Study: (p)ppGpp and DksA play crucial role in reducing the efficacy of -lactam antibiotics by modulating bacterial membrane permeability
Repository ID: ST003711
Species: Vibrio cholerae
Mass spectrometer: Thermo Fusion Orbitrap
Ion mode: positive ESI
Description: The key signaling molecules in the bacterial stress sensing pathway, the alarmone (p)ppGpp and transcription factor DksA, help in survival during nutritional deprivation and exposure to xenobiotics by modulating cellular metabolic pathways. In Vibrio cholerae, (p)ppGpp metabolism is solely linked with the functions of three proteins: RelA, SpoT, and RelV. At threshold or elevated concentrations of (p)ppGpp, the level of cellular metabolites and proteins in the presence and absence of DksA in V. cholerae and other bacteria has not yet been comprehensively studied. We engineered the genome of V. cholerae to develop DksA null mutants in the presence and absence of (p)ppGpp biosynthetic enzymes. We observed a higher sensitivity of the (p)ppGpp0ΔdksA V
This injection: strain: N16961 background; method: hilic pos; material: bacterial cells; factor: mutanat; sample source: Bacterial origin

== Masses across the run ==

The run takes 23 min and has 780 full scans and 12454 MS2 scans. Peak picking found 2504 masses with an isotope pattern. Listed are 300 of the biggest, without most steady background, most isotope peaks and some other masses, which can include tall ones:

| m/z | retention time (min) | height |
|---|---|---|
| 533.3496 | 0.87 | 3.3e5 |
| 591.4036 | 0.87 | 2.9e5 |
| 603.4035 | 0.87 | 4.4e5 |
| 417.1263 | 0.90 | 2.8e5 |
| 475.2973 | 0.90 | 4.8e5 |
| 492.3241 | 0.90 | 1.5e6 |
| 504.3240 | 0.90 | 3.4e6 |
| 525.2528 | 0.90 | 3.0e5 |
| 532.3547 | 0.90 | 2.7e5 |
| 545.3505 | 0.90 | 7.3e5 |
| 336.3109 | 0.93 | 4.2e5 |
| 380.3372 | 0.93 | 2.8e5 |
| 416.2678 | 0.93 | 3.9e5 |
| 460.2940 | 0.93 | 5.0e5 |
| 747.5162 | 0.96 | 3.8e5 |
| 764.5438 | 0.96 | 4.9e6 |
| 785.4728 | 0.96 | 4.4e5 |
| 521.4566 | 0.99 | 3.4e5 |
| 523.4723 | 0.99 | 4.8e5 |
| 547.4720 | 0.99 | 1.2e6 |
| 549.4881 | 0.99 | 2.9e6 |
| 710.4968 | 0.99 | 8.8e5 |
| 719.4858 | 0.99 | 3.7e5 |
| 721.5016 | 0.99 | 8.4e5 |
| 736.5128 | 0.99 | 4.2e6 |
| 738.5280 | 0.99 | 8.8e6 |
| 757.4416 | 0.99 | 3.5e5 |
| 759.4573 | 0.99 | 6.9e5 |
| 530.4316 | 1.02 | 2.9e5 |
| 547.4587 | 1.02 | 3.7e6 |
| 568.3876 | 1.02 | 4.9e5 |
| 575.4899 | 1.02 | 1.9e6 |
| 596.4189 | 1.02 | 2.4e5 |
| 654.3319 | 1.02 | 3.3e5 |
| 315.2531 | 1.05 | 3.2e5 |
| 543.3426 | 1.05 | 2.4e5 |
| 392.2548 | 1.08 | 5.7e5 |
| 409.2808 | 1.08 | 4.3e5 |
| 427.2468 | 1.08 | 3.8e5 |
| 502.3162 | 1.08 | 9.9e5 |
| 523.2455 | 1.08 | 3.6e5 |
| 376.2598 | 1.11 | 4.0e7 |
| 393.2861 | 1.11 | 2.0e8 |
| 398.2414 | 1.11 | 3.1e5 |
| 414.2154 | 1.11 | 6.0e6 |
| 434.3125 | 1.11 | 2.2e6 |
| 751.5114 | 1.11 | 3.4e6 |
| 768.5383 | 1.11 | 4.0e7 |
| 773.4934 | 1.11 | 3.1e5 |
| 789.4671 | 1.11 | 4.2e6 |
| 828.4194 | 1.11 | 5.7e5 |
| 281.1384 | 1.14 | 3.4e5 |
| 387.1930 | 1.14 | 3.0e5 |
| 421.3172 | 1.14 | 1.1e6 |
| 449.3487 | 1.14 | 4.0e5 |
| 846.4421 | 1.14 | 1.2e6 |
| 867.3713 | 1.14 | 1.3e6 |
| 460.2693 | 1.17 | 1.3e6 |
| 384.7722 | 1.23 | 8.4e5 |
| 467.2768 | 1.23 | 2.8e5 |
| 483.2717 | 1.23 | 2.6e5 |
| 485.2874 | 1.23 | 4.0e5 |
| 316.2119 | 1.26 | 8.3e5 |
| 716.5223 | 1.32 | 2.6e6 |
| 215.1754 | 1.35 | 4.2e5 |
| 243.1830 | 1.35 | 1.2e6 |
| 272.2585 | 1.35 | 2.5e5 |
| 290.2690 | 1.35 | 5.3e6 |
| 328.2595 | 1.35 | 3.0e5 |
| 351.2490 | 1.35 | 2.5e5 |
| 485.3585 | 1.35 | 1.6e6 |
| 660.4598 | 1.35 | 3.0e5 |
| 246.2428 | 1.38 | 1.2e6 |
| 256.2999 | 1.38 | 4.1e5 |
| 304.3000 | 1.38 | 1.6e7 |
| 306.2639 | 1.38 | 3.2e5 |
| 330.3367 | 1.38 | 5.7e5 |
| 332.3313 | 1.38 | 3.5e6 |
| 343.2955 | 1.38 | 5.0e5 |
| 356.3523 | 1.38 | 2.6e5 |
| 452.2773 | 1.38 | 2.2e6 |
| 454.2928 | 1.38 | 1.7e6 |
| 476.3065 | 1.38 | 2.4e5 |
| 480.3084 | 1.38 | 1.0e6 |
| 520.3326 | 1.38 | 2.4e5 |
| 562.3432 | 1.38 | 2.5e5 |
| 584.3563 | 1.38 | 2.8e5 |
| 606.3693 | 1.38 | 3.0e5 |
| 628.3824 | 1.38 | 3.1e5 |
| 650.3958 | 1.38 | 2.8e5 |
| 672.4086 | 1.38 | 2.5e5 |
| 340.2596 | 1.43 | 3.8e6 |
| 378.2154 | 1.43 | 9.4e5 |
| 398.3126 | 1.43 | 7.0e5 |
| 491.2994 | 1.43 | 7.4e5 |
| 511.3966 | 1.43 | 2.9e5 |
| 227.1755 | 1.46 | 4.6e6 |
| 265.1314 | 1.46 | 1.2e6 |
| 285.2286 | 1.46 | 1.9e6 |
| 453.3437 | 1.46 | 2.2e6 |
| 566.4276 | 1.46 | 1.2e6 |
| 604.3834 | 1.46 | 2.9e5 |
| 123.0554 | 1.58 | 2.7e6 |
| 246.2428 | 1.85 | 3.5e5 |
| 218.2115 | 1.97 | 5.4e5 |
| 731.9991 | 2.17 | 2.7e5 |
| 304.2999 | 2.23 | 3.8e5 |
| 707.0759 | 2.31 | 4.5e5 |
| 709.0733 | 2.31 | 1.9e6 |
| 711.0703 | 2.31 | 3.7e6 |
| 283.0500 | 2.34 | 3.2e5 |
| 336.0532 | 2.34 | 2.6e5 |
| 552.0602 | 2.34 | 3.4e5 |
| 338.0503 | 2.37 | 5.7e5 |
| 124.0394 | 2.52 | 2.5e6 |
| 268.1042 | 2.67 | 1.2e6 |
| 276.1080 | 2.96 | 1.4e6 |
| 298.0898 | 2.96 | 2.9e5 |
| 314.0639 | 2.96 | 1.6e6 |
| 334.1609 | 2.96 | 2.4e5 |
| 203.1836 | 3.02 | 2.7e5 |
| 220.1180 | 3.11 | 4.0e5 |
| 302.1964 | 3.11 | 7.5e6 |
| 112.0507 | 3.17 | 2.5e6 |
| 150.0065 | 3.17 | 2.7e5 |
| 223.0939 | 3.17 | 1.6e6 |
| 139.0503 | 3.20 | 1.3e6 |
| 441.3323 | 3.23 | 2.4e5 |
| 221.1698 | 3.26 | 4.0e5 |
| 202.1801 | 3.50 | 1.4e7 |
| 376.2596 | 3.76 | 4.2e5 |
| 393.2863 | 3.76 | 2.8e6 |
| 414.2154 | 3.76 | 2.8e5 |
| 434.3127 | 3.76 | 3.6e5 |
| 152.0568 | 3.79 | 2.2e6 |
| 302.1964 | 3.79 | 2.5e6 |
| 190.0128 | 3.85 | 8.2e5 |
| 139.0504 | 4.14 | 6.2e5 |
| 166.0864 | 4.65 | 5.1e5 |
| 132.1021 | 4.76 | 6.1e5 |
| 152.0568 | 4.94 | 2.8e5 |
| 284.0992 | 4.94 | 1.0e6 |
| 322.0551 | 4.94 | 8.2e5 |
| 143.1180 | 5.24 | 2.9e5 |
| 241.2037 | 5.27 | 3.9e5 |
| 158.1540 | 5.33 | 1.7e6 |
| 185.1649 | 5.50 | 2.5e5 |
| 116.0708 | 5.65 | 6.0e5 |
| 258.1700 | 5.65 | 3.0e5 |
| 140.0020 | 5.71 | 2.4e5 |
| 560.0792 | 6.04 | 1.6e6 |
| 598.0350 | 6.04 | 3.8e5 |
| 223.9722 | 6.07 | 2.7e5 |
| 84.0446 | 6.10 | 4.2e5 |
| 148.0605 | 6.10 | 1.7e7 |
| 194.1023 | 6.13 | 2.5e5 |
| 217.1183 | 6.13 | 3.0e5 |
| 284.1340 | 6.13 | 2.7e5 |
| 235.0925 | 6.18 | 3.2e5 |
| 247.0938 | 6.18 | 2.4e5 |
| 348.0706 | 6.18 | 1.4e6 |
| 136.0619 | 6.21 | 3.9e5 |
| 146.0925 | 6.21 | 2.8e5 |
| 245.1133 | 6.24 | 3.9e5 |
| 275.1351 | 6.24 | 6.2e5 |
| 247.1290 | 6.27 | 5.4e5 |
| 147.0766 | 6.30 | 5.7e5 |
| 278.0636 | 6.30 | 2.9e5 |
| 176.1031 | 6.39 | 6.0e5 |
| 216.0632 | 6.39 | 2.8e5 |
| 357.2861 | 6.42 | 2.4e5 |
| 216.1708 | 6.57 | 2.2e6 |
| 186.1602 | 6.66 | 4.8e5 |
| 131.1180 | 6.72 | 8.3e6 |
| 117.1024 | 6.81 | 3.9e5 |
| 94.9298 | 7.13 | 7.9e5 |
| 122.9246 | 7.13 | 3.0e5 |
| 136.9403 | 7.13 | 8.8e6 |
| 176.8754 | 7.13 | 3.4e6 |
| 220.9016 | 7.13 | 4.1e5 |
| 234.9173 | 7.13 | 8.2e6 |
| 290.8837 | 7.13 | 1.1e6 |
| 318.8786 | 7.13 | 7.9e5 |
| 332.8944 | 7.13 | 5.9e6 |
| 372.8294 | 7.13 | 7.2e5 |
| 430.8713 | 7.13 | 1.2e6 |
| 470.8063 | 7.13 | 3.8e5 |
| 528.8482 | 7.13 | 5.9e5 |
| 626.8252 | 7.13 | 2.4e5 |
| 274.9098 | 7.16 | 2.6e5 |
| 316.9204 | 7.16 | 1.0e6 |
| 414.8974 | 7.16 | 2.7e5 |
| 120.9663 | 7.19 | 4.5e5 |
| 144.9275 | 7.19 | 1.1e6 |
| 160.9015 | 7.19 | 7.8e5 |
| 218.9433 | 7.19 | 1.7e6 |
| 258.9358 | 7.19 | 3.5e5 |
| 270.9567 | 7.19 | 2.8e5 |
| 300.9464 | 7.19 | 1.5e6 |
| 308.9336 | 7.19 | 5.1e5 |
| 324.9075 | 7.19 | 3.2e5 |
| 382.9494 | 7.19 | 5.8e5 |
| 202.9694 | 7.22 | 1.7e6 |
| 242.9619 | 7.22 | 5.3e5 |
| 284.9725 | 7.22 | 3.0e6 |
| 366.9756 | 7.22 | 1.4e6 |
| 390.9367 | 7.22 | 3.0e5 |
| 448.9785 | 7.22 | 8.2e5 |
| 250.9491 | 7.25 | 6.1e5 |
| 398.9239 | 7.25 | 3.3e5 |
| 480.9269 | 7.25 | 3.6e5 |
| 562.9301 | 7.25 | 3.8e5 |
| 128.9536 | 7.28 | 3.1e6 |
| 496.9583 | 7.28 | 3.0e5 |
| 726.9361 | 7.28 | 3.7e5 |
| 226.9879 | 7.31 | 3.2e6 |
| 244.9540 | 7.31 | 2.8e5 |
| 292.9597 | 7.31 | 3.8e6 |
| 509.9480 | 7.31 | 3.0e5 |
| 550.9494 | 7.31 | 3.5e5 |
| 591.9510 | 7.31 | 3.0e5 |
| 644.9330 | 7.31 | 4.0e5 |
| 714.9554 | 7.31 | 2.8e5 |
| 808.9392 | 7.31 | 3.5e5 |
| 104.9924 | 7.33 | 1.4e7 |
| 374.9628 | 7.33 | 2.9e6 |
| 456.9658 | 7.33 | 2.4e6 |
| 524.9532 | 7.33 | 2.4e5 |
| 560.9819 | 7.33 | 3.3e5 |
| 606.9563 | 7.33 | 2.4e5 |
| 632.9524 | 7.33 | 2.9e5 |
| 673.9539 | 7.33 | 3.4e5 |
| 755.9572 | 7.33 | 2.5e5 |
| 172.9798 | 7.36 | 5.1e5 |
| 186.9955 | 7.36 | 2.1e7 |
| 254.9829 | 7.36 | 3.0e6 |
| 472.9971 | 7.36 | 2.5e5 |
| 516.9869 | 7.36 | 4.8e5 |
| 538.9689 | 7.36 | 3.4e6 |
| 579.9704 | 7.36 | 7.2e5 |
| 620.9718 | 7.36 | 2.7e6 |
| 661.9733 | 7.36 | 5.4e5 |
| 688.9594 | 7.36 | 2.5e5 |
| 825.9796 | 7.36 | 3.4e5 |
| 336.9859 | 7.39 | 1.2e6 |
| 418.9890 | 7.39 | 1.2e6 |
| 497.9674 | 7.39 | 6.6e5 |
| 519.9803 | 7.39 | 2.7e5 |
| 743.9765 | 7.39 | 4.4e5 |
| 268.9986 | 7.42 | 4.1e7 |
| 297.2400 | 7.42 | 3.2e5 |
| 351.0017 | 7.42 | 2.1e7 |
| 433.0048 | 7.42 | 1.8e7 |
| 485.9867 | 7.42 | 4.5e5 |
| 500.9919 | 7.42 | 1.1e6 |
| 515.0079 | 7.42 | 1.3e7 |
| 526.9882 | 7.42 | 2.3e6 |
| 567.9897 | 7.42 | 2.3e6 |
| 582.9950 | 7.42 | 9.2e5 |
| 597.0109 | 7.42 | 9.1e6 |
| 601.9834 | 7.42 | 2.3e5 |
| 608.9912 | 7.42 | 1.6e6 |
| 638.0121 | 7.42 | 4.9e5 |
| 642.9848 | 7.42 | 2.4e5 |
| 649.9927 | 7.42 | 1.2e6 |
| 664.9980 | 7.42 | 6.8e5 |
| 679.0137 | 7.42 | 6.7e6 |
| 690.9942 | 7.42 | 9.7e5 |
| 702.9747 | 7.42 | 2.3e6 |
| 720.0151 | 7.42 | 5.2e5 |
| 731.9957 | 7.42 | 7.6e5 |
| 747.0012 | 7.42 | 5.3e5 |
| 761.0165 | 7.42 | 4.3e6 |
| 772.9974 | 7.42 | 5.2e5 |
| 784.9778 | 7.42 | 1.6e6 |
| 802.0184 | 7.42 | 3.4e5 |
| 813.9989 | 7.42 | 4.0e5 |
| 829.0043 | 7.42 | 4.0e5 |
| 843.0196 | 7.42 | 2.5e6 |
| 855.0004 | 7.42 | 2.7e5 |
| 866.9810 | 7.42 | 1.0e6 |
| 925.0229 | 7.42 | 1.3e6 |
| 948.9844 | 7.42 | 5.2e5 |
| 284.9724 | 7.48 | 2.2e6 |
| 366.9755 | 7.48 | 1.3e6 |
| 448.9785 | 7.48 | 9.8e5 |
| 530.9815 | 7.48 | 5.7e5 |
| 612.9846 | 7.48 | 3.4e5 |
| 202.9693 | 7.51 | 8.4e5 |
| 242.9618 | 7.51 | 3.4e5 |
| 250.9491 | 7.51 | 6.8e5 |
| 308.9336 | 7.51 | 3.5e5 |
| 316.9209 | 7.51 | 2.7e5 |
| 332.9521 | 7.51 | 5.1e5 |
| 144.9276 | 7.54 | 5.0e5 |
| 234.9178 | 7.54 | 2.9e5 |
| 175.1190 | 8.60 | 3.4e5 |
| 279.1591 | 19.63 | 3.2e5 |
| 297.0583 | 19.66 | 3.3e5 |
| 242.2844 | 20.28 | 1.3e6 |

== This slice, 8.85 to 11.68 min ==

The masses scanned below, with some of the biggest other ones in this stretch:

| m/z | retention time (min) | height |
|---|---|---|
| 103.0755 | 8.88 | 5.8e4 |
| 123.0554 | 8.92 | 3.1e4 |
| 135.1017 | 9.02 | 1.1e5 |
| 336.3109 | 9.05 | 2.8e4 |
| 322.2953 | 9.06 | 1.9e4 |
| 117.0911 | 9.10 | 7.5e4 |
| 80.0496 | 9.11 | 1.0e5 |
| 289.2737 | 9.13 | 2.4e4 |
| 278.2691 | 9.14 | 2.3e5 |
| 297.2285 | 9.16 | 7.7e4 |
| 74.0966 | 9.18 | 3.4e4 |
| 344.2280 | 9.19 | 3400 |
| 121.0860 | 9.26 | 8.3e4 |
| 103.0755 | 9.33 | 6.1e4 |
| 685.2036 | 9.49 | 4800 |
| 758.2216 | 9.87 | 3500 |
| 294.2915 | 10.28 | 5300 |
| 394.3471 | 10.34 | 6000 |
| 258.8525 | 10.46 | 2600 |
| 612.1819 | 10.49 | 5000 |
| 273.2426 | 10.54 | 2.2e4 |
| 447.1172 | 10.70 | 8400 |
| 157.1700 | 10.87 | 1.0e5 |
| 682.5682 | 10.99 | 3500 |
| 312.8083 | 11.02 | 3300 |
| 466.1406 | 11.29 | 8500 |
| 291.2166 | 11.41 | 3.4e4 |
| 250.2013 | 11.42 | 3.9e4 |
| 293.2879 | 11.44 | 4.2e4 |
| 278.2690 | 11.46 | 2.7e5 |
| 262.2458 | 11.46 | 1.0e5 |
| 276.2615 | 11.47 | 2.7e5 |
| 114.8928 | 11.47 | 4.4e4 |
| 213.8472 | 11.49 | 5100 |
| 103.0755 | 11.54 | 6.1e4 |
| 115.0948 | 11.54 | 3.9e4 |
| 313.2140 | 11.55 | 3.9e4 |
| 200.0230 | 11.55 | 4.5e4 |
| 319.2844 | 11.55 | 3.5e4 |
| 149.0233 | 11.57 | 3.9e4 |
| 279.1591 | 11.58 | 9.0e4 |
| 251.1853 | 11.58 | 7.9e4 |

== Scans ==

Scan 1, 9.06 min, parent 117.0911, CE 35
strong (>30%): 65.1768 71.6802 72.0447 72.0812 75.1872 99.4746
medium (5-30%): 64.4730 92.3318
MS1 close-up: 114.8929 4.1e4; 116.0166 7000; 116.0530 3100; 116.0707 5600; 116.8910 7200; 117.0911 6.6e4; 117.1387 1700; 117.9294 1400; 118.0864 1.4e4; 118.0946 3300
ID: Ion C6H13O2+, likely [M+H]+ of C6H12O2; structure open. Much of the strong signal is not assigned to this ion.

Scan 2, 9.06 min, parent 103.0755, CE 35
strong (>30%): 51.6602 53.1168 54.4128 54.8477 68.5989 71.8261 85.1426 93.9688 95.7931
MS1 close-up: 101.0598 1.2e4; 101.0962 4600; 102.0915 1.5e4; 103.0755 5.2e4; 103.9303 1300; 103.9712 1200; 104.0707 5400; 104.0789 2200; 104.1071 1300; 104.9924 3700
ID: Composition C5H11O2+; not identified further. A better scan would help confirm this. Much of the strong signal is not assigned to this ion.

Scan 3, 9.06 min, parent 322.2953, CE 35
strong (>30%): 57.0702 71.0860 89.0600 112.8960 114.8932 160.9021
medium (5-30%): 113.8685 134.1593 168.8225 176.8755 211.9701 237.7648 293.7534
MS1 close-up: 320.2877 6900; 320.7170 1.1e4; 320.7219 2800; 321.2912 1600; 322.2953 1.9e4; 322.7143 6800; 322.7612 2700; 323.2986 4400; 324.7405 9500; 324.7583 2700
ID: No confident formula. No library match.

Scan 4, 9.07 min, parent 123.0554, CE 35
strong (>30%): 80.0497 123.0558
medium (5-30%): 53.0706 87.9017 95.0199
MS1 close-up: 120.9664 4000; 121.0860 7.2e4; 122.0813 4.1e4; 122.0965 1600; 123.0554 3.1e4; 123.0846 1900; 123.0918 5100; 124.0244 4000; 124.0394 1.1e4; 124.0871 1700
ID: Ion C6H7N2O+, likely [M+H]+ of C6H6N2O; structure open. Estimated probability 0.85.
Peaks: 80.0497 = C5H6N+ (loss of HNCO); 123.0558 = C6H7N2O+ (precursor)
Structure candidates for C6H6N2O [M+H]+, most likely first: Nicotinamide, NC(=O)c1cccnc1 (0.48); Isonicotinamide, NC(=O)c1ccncc1 (0.19); 4H-pyrrolo[1,2-e][1,2,5]oxadiazine, C1=NOc2cccn2C1 (0.09); none of these (0.24)

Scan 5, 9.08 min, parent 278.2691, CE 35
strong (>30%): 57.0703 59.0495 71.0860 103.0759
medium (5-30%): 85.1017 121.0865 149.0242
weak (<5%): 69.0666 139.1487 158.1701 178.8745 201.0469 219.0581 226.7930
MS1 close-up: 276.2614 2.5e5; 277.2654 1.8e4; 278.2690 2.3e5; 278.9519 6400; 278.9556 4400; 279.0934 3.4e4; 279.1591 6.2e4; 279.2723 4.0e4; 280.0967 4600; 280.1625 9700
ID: [M+NH4]+ of C15H32O3; a weak lead is 1-[2-(2-methoxyethoxy)ethoxy]decane, CCCCCCCCCCOCCOCCOC or something close to it. Estimated probability 0.52. Likely class: Organooxygen compounds.
Peaks: 57.0703 = C4H9+; 59.0495 = C3H7O+; 71.0860 = C5H11+; 85.1017 = C6H13+; 103.0759 = C5H11O2+; 121.0865 = C5H13O3+

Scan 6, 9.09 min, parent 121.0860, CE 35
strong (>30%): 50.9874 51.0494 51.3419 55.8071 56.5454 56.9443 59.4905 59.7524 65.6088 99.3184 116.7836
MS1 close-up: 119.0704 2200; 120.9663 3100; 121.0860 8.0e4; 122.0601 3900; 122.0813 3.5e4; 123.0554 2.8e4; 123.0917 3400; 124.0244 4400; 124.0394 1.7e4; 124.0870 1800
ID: Ion C5H13O3+, likely [M+H]+ of C5H12O3; structure open. Much of the strong signal is not assigned to this ion.

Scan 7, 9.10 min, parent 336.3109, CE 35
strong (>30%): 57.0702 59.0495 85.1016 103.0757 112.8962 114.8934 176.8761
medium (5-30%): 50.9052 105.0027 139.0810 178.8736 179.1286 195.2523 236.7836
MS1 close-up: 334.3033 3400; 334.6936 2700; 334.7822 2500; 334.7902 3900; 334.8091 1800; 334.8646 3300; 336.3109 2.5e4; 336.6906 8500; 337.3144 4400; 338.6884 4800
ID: Best ion formula, uncertain: C18H42NO4+. A better scan would help confirm this. Much of the strong signal is not assigned to this ion.

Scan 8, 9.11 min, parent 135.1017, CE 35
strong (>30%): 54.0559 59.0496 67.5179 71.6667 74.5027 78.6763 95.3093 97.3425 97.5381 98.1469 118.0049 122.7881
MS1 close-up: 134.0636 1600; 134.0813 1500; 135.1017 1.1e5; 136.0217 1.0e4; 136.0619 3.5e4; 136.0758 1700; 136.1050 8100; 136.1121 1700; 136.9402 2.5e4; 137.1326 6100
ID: Ion C6H15O3+, likely [M+H]+ of C6H14O3; structure open. Much of the strong signal is not assigned to this ion.

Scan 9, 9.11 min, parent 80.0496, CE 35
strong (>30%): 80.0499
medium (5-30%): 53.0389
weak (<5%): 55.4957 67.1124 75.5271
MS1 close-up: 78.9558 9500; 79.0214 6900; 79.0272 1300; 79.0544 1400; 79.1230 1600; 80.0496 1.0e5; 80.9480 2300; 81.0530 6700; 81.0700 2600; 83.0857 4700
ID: Composition C5H6N+; not identified further. A better scan would help confirm this. Estimated probability 0.98.
Peaks: 53.0389 = C4H5+ (loss of HCN); 80.0499 = C5H6N+ (precursor)

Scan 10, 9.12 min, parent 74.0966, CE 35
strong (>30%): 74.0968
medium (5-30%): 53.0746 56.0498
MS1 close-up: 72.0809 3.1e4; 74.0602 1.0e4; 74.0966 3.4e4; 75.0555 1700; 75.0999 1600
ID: Composition C4H12N+; not identified further. A better scan would help confirm this.

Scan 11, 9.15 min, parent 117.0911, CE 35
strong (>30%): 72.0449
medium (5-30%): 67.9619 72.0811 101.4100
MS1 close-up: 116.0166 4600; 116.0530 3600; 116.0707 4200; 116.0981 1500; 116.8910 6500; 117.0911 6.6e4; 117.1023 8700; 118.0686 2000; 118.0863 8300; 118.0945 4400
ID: Ion C6H13O2+, likely [M+H]+ of C6H12O2; structure open. Much of the strong signal is not assigned to this ion.

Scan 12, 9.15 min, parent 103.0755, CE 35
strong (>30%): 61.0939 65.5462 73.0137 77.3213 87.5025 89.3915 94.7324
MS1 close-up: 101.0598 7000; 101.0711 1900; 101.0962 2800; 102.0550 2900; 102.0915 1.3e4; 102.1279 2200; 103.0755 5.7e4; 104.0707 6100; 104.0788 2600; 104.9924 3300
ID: Composition C5H11O2+; not identified further. A better scan would help confirm this. Much of the strong signal is not assigned to this ion.

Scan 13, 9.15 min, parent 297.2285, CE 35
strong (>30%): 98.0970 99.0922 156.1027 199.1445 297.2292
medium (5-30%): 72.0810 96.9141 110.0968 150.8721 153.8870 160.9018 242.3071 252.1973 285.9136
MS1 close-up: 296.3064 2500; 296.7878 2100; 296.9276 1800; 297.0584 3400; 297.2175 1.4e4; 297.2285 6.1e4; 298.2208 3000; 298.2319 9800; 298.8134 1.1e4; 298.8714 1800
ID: Ranked ion formulas (unconfirmed): C15H29N4O2+ 0.65. If right, neutral C15H28N4O2, [M+H]+. Under C15H29N4O2+: peaks explained: 199.1445 C10H19N2O2+, 156.1027 C8H14NO2+, 110.0968 C7H12N+, 99.0922 C5H11N2+, 98.0970 C6H12N+, 72.0810 C4H10N+. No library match.

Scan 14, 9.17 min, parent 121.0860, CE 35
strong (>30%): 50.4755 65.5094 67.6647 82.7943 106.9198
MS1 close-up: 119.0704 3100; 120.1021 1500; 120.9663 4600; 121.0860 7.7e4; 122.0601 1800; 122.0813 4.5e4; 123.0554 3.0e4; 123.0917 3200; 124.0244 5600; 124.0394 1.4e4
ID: Best ion formula, uncertain: C5H13O3+. A better scan would help confirm this. Much of the strong signal is not assigned to this ion.

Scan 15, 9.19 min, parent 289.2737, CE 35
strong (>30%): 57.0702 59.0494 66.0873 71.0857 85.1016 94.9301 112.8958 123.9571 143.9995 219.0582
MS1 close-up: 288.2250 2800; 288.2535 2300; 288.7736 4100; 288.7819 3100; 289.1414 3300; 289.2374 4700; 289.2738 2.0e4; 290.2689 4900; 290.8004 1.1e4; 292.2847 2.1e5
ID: Ion C17H37O3+, likely [M+H]+ of C17H36O3; structure open. Much of the strong signal is not assigned to this ion.

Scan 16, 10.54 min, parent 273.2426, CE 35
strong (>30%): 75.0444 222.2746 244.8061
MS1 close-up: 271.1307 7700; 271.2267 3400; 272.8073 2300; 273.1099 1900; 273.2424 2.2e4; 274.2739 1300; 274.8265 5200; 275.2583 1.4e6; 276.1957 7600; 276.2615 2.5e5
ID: Composition C16H33O3+; not identified further.

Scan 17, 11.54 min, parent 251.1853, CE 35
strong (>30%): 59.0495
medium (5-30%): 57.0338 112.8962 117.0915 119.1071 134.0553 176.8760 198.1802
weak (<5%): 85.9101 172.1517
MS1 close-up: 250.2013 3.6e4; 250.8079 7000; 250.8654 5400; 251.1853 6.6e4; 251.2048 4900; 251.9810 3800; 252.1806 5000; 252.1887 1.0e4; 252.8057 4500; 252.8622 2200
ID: Tentatively Tetrapropylene glycol, CC(O)COC(C)COC(C)COC(C)CO (C12H26O5, [M+H]+). Estimated probability 0.52. Likely class: Organooxygen compounds.
Peaks: 57.0338 = C3H5O+; 59.0495 = C3H7O+; 117.0915 = C6H13O2+; 119.1071 = C6H15O2+
Structure candidates for C12H26O5 [M+H]+, most likely first: Tetrapropylene glycol, CC(O)COC(C)COC(C)COC(C)CO (0.52); CC(O)COC(C)COCC(C)OCC(C)O (0.06); 1-[2-[2-(2-hydroxypropoxy)propoxy]propoxy]propan-2-ol, CC(O)COCC(C)OCC(C)OCC(C)O (0.05); CC(O)COCC(C)OC(C)COCC(C)O (0.05); 3-[3-[3-(3-hydroxypropoxy)propoxy]propoxy]propan-1-ol, OCCCOCCCOCCCOCCCO (0.05); none of these (0.27)

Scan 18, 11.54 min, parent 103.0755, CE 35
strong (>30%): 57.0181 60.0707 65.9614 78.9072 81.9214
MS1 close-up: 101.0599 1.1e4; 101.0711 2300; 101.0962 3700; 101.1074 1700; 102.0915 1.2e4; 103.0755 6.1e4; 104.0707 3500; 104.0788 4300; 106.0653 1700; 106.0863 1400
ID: Best ion formula, uncertain: C5H11O2+. Possibly formed in the source. Much of the strong signal is not assigned to this ion.

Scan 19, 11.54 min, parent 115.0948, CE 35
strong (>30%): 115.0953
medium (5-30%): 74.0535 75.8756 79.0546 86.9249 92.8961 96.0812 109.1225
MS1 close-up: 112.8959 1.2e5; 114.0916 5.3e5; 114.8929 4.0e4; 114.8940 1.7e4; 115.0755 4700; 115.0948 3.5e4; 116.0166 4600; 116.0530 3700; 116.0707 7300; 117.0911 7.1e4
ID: Composition C6H12NO+; not identified further. What was isolated is the M+1 isotope of that ion. The spectrum may be mixed.

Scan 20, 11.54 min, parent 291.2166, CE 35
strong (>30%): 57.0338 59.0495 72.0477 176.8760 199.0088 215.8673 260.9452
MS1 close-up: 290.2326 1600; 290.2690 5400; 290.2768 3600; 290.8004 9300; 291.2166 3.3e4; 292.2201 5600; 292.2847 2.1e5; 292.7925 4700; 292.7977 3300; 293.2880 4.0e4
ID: Best ion formula, uncertain: C15H31O5+. A better scan would help confirm this. Much of the strong signal is not assigned to this ion.

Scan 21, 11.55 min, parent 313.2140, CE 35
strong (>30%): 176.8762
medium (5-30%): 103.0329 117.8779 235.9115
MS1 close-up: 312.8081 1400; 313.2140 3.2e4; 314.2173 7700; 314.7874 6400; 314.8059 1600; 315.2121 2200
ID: Composition C16H34KO3+; not identified further. Another ion of the same compound would help confirm this. Much of the strong signal is not assigned to this ion.

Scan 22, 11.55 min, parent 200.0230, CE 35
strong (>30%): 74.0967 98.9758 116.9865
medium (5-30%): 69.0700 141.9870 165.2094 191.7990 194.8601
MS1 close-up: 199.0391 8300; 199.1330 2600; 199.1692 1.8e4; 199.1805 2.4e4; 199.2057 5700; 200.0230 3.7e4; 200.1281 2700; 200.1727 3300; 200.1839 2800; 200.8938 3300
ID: Likely inorganic or metal-containing ion. Estimated probability 0.80.

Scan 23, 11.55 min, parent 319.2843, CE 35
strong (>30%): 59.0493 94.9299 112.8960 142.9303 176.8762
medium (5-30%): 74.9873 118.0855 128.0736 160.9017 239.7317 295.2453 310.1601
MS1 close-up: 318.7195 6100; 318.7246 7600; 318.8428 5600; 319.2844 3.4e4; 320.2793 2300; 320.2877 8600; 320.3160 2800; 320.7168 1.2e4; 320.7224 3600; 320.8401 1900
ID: Best ion formula, uncertain: C18H39O4+. Another ion of the same compound would help confirm this. Much of the strong signal is not assigned to this ion.

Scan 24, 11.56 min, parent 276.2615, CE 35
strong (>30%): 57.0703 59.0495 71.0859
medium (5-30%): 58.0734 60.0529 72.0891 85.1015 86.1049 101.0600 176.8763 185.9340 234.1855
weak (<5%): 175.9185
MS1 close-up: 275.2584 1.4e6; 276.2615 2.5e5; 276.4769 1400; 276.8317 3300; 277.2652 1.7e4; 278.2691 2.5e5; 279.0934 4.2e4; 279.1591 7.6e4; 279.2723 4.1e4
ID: Ion C16H35O3+, likely [M+H]+ of C16H34O3; structure open. What was isolated is the M+1 isotope of that ion. Estimated probability 0.91.

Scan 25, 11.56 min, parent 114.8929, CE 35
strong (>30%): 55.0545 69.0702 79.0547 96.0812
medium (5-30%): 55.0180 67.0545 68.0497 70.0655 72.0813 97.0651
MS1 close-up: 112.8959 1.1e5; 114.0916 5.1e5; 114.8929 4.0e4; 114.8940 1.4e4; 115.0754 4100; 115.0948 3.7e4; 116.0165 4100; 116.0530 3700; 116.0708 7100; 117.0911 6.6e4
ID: No confident formula. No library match. The spectrum may be mixed.

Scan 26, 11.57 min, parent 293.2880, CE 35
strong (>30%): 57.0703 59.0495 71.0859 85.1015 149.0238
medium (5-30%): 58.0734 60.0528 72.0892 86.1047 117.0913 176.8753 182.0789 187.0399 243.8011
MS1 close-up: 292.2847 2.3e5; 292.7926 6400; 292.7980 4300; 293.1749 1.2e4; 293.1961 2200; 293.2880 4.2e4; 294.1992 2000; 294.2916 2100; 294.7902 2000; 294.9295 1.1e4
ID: Ion C16H38NO3+, likely [M+NH4]+ of C16H34O3; structure open. What was isolated is the M+1 isotope of that ion. Estimated probability 0.89.

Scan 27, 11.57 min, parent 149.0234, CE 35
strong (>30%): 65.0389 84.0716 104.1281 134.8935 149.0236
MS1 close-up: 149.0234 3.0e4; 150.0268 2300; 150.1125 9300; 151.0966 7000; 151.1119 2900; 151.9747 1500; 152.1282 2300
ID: Composition C8H5O3+; not identified further.

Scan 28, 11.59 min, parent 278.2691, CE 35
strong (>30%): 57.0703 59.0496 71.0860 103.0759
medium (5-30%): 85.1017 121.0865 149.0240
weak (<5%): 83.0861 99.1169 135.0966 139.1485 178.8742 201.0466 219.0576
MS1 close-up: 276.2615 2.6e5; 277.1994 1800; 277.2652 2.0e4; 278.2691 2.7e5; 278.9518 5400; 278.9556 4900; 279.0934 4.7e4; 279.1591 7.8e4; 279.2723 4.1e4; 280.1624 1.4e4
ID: [M+NH4]+ of C15H32O3; a weak lead is 1-[2-(2-methoxyethoxy)ethoxy]decane, CCCCCCCCCCOCCOCCOC or something close to it. Estimated probability 0.52. Likely class: Organooxygen compounds.
Peaks: 57.0703 = C4H9+; 59.0496 = C3H7O+; 71.0860 = C5H11+; 85.1017 = C6H13+; 103.0759 = C5H11O2+; 121.0865 = C5H13O3+

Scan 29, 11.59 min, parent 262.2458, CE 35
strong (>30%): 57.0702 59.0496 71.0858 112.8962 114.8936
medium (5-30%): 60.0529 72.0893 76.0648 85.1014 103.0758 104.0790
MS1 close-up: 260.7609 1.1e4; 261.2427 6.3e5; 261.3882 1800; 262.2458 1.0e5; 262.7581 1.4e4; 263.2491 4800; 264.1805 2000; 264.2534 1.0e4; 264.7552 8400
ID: Composition C15H33O3+; not identified further. What was isolated is the M+1 isotope of that ion.

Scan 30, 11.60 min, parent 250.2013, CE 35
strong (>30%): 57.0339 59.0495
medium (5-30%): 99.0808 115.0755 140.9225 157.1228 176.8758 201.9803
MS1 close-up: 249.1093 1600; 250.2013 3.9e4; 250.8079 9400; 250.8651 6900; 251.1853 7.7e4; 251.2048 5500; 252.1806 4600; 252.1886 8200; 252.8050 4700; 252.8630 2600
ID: Best ion formula, uncertain: C12H28NO4+. Estimated probability 0.67.
Peaks: 57.0339 = C3H5O+; 59.0495 = C3H7O+; 99.0808 = C6H11O+; 115.0755 = C6H11O2+; 157.1228 = C9H17O2+
Structure candidates for C12H24O4 [M+NH4]+, most likely first: C=CCOCC(C)OCC(C)OCC(C)O (0.31); 2-[2-(2-prop-2-enoxypropoxy)propoxy]propan-1-ol, C=CCOC(C)COC(C)COC(C)CO (0.05); none of these (0.64)

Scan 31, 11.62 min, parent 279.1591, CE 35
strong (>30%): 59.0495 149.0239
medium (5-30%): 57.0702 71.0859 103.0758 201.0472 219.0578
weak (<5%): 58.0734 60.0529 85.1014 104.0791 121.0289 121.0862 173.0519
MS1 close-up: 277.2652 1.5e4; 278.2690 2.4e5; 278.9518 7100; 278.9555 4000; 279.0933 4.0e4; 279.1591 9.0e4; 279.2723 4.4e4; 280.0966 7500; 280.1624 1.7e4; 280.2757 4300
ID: Ion C16H23O4+, likely [M+H]+ of C16H22O4; structure open. Estimated probability 0.79. Likely class: Benzene and substituted derivatives. The spectrum may be mixed.
Peaks: 57.0702 = C4H9+; 59.0495 = C3H7O+; 71.0859 = C5H11+; 85.1014 = C6H13+; 103.0758 = C5H11O2+; 121.0862 = C5H13O3+; 149.0239 = C8H5O3+
Structure candidates for C16H22O4 [M+H]+, most likely first: Diisobutyl phthalate, CC(C)COC(=O)c1ccccc1C(=O)OCC(C)C (0.16); Octyl hydrogen phthalate, CCCCCCCCOC(=O)c1ccccc1C(=O)O (0.08); Dibutyl phthalate, CCCCOC(=O)c1ccccc1C(=O)OCCCC (0.05); none of these (0.71)

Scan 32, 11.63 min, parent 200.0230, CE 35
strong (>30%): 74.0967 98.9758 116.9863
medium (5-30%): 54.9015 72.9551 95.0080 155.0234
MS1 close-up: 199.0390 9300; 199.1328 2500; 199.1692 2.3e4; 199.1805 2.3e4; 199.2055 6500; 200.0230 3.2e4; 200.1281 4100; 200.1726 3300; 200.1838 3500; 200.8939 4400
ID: Likely inorganic or metal-containing ion. A better scan would help confirm this. Estimated probability 0.78.

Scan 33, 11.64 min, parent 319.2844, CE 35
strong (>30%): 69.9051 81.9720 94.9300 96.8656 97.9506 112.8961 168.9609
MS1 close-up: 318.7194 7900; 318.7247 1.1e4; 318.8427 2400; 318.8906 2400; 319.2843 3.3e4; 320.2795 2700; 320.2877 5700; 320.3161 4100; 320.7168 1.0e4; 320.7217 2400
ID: Best ion formula, uncertain: C18H39O4+. Another ion of the same compound would help confirm this. Much of the strong signal is not assigned to this ion.

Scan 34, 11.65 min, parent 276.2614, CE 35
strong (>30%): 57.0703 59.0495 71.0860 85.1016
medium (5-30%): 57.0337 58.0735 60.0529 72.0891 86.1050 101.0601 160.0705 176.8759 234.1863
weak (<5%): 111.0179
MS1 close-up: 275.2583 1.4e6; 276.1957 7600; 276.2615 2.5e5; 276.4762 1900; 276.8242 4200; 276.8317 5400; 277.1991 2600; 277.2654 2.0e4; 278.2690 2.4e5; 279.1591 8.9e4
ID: Ion C16H35O3+, likely [M+H]+ of C16H34O3; structure open. What was isolated is the M+1 isotope of that ion. Estimated probability 0.92.

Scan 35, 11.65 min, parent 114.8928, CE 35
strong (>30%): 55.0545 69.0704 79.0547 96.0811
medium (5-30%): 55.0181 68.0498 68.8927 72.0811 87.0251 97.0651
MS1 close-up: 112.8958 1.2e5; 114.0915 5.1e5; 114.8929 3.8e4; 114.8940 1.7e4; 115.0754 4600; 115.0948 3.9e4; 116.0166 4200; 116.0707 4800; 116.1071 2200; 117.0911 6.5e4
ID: No confident formula. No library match. The spectrum may be mixed.

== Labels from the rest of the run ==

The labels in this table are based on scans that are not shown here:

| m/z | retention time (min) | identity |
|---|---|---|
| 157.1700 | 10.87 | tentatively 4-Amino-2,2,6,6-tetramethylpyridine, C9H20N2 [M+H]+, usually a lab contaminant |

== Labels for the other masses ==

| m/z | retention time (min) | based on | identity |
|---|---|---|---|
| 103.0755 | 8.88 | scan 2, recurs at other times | probably C5H11O2+ (the spectrum may be mixed) (perhaps background, or a peak's tail) |
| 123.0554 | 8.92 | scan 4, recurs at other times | probably C6H6N2O [M+H]+ (perhaps background, or a peak's tail) |
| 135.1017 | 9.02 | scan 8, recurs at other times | probably C6H14O3 [M+H]+ (the spectrum may be mixed) (perhaps background, or a peak's tail) |
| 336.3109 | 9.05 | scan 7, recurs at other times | tentatively C18H42NO4+ (the spectrum may be mixed) (perhaps background, or a peak's tail) |
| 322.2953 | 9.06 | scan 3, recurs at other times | no label (perhaps background, or a peak's tail) |
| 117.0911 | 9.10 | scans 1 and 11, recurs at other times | probably C6H12O2 [M+H]+ (the spectrum may be mixed) (perhaps background, or a peak's tail) |
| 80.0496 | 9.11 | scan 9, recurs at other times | probably C5H6N+ (perhaps background, or a peak's tail) |
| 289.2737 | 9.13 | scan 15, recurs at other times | probably C17H36O3 [M+H]+ (the spectrum may be mixed) (perhaps background, or a peak's tail) |
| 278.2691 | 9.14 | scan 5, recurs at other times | tentatively 1-[2-(2-methoxyethoxy)ethoxy]decane or an isomer, C15H32O3 [M+NH4]+, usually a lab contaminant (perhaps background, or a peak's tail) |
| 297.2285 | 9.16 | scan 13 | no label |
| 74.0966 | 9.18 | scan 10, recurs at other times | probably C4H12N+ (perhaps background, or a peak's tail) |
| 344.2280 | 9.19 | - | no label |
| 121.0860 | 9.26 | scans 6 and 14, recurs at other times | probably C5H12O3 [M+H]+ (the spectrum may be mixed) (perhaps background, or a peak's tail) |
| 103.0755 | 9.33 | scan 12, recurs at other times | probably C5H11O2+ (the spectrum may be mixed) (perhaps background, or a peak's tail) |
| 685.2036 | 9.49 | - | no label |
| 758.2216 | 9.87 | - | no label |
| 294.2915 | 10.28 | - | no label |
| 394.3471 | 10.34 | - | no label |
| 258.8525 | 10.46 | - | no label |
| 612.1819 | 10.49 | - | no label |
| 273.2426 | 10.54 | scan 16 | probably C16H33O3+ |
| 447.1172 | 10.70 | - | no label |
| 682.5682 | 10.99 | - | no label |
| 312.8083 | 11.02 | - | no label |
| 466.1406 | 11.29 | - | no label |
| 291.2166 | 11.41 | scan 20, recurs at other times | tentatively C15H31O5+ (the spectrum may be mixed) (perhaps background, or a peak's tail) |
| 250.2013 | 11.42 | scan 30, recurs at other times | tentatively C12H28NO4+ (perhaps background, or a peak's tail) |
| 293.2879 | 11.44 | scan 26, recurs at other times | perhaps an isotope peak of C16H38NO3+ (perhaps background, or a peak's tail) |
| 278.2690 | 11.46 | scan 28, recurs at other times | tentatively 1-[2-(2-methoxyethoxy)ethoxy]decane or an isomer, C15H32O3 [M+NH4]+, usually a lab contaminant (perhaps background, or a peak's tail) |
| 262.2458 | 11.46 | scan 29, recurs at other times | perhaps an isotope peak of C15H33O3+ (perhaps background, or a peak's tail) |
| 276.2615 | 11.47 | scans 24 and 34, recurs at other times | perhaps an isotope peak of C16H35O3+ (perhaps background, or a peak's tail) |
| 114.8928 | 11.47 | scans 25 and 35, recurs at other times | no label (perhaps background, or a peak's tail) |
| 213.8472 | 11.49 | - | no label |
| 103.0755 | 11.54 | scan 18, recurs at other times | tentatively C5H11O2+ (the spectrum may be mixed) (perhaps background, or a peak's tail) |
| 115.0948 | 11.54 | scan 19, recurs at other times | perhaps an isotope peak of C6H12NO+ (perhaps background, or a peak's tail) |
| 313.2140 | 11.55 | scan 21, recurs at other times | probably C16H34KO3+ (the spectrum may be mixed) (perhaps background, or a peak's tail) |
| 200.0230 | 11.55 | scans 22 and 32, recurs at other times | probably an inorganic or metal-containing ion (perhaps background, or a peak's tail) |
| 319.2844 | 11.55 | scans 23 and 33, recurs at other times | tentatively C18H39O4+ (the spectrum may be mixed) (perhaps background, or a peak's tail) |
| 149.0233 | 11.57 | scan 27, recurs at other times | probably C8H5O3+ (perhaps background, or a peak's tail) |
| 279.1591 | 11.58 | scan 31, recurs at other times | probably C16H22O4 [M+H]+ (the spectrum may be mixed) (perhaps background, or a peak's tail) |
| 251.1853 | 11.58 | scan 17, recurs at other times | tentatively Tetrapropylene glycol, C12H26O5 [M+H]+, usually a lab contaminant (perhaps background, or a peak's tail) |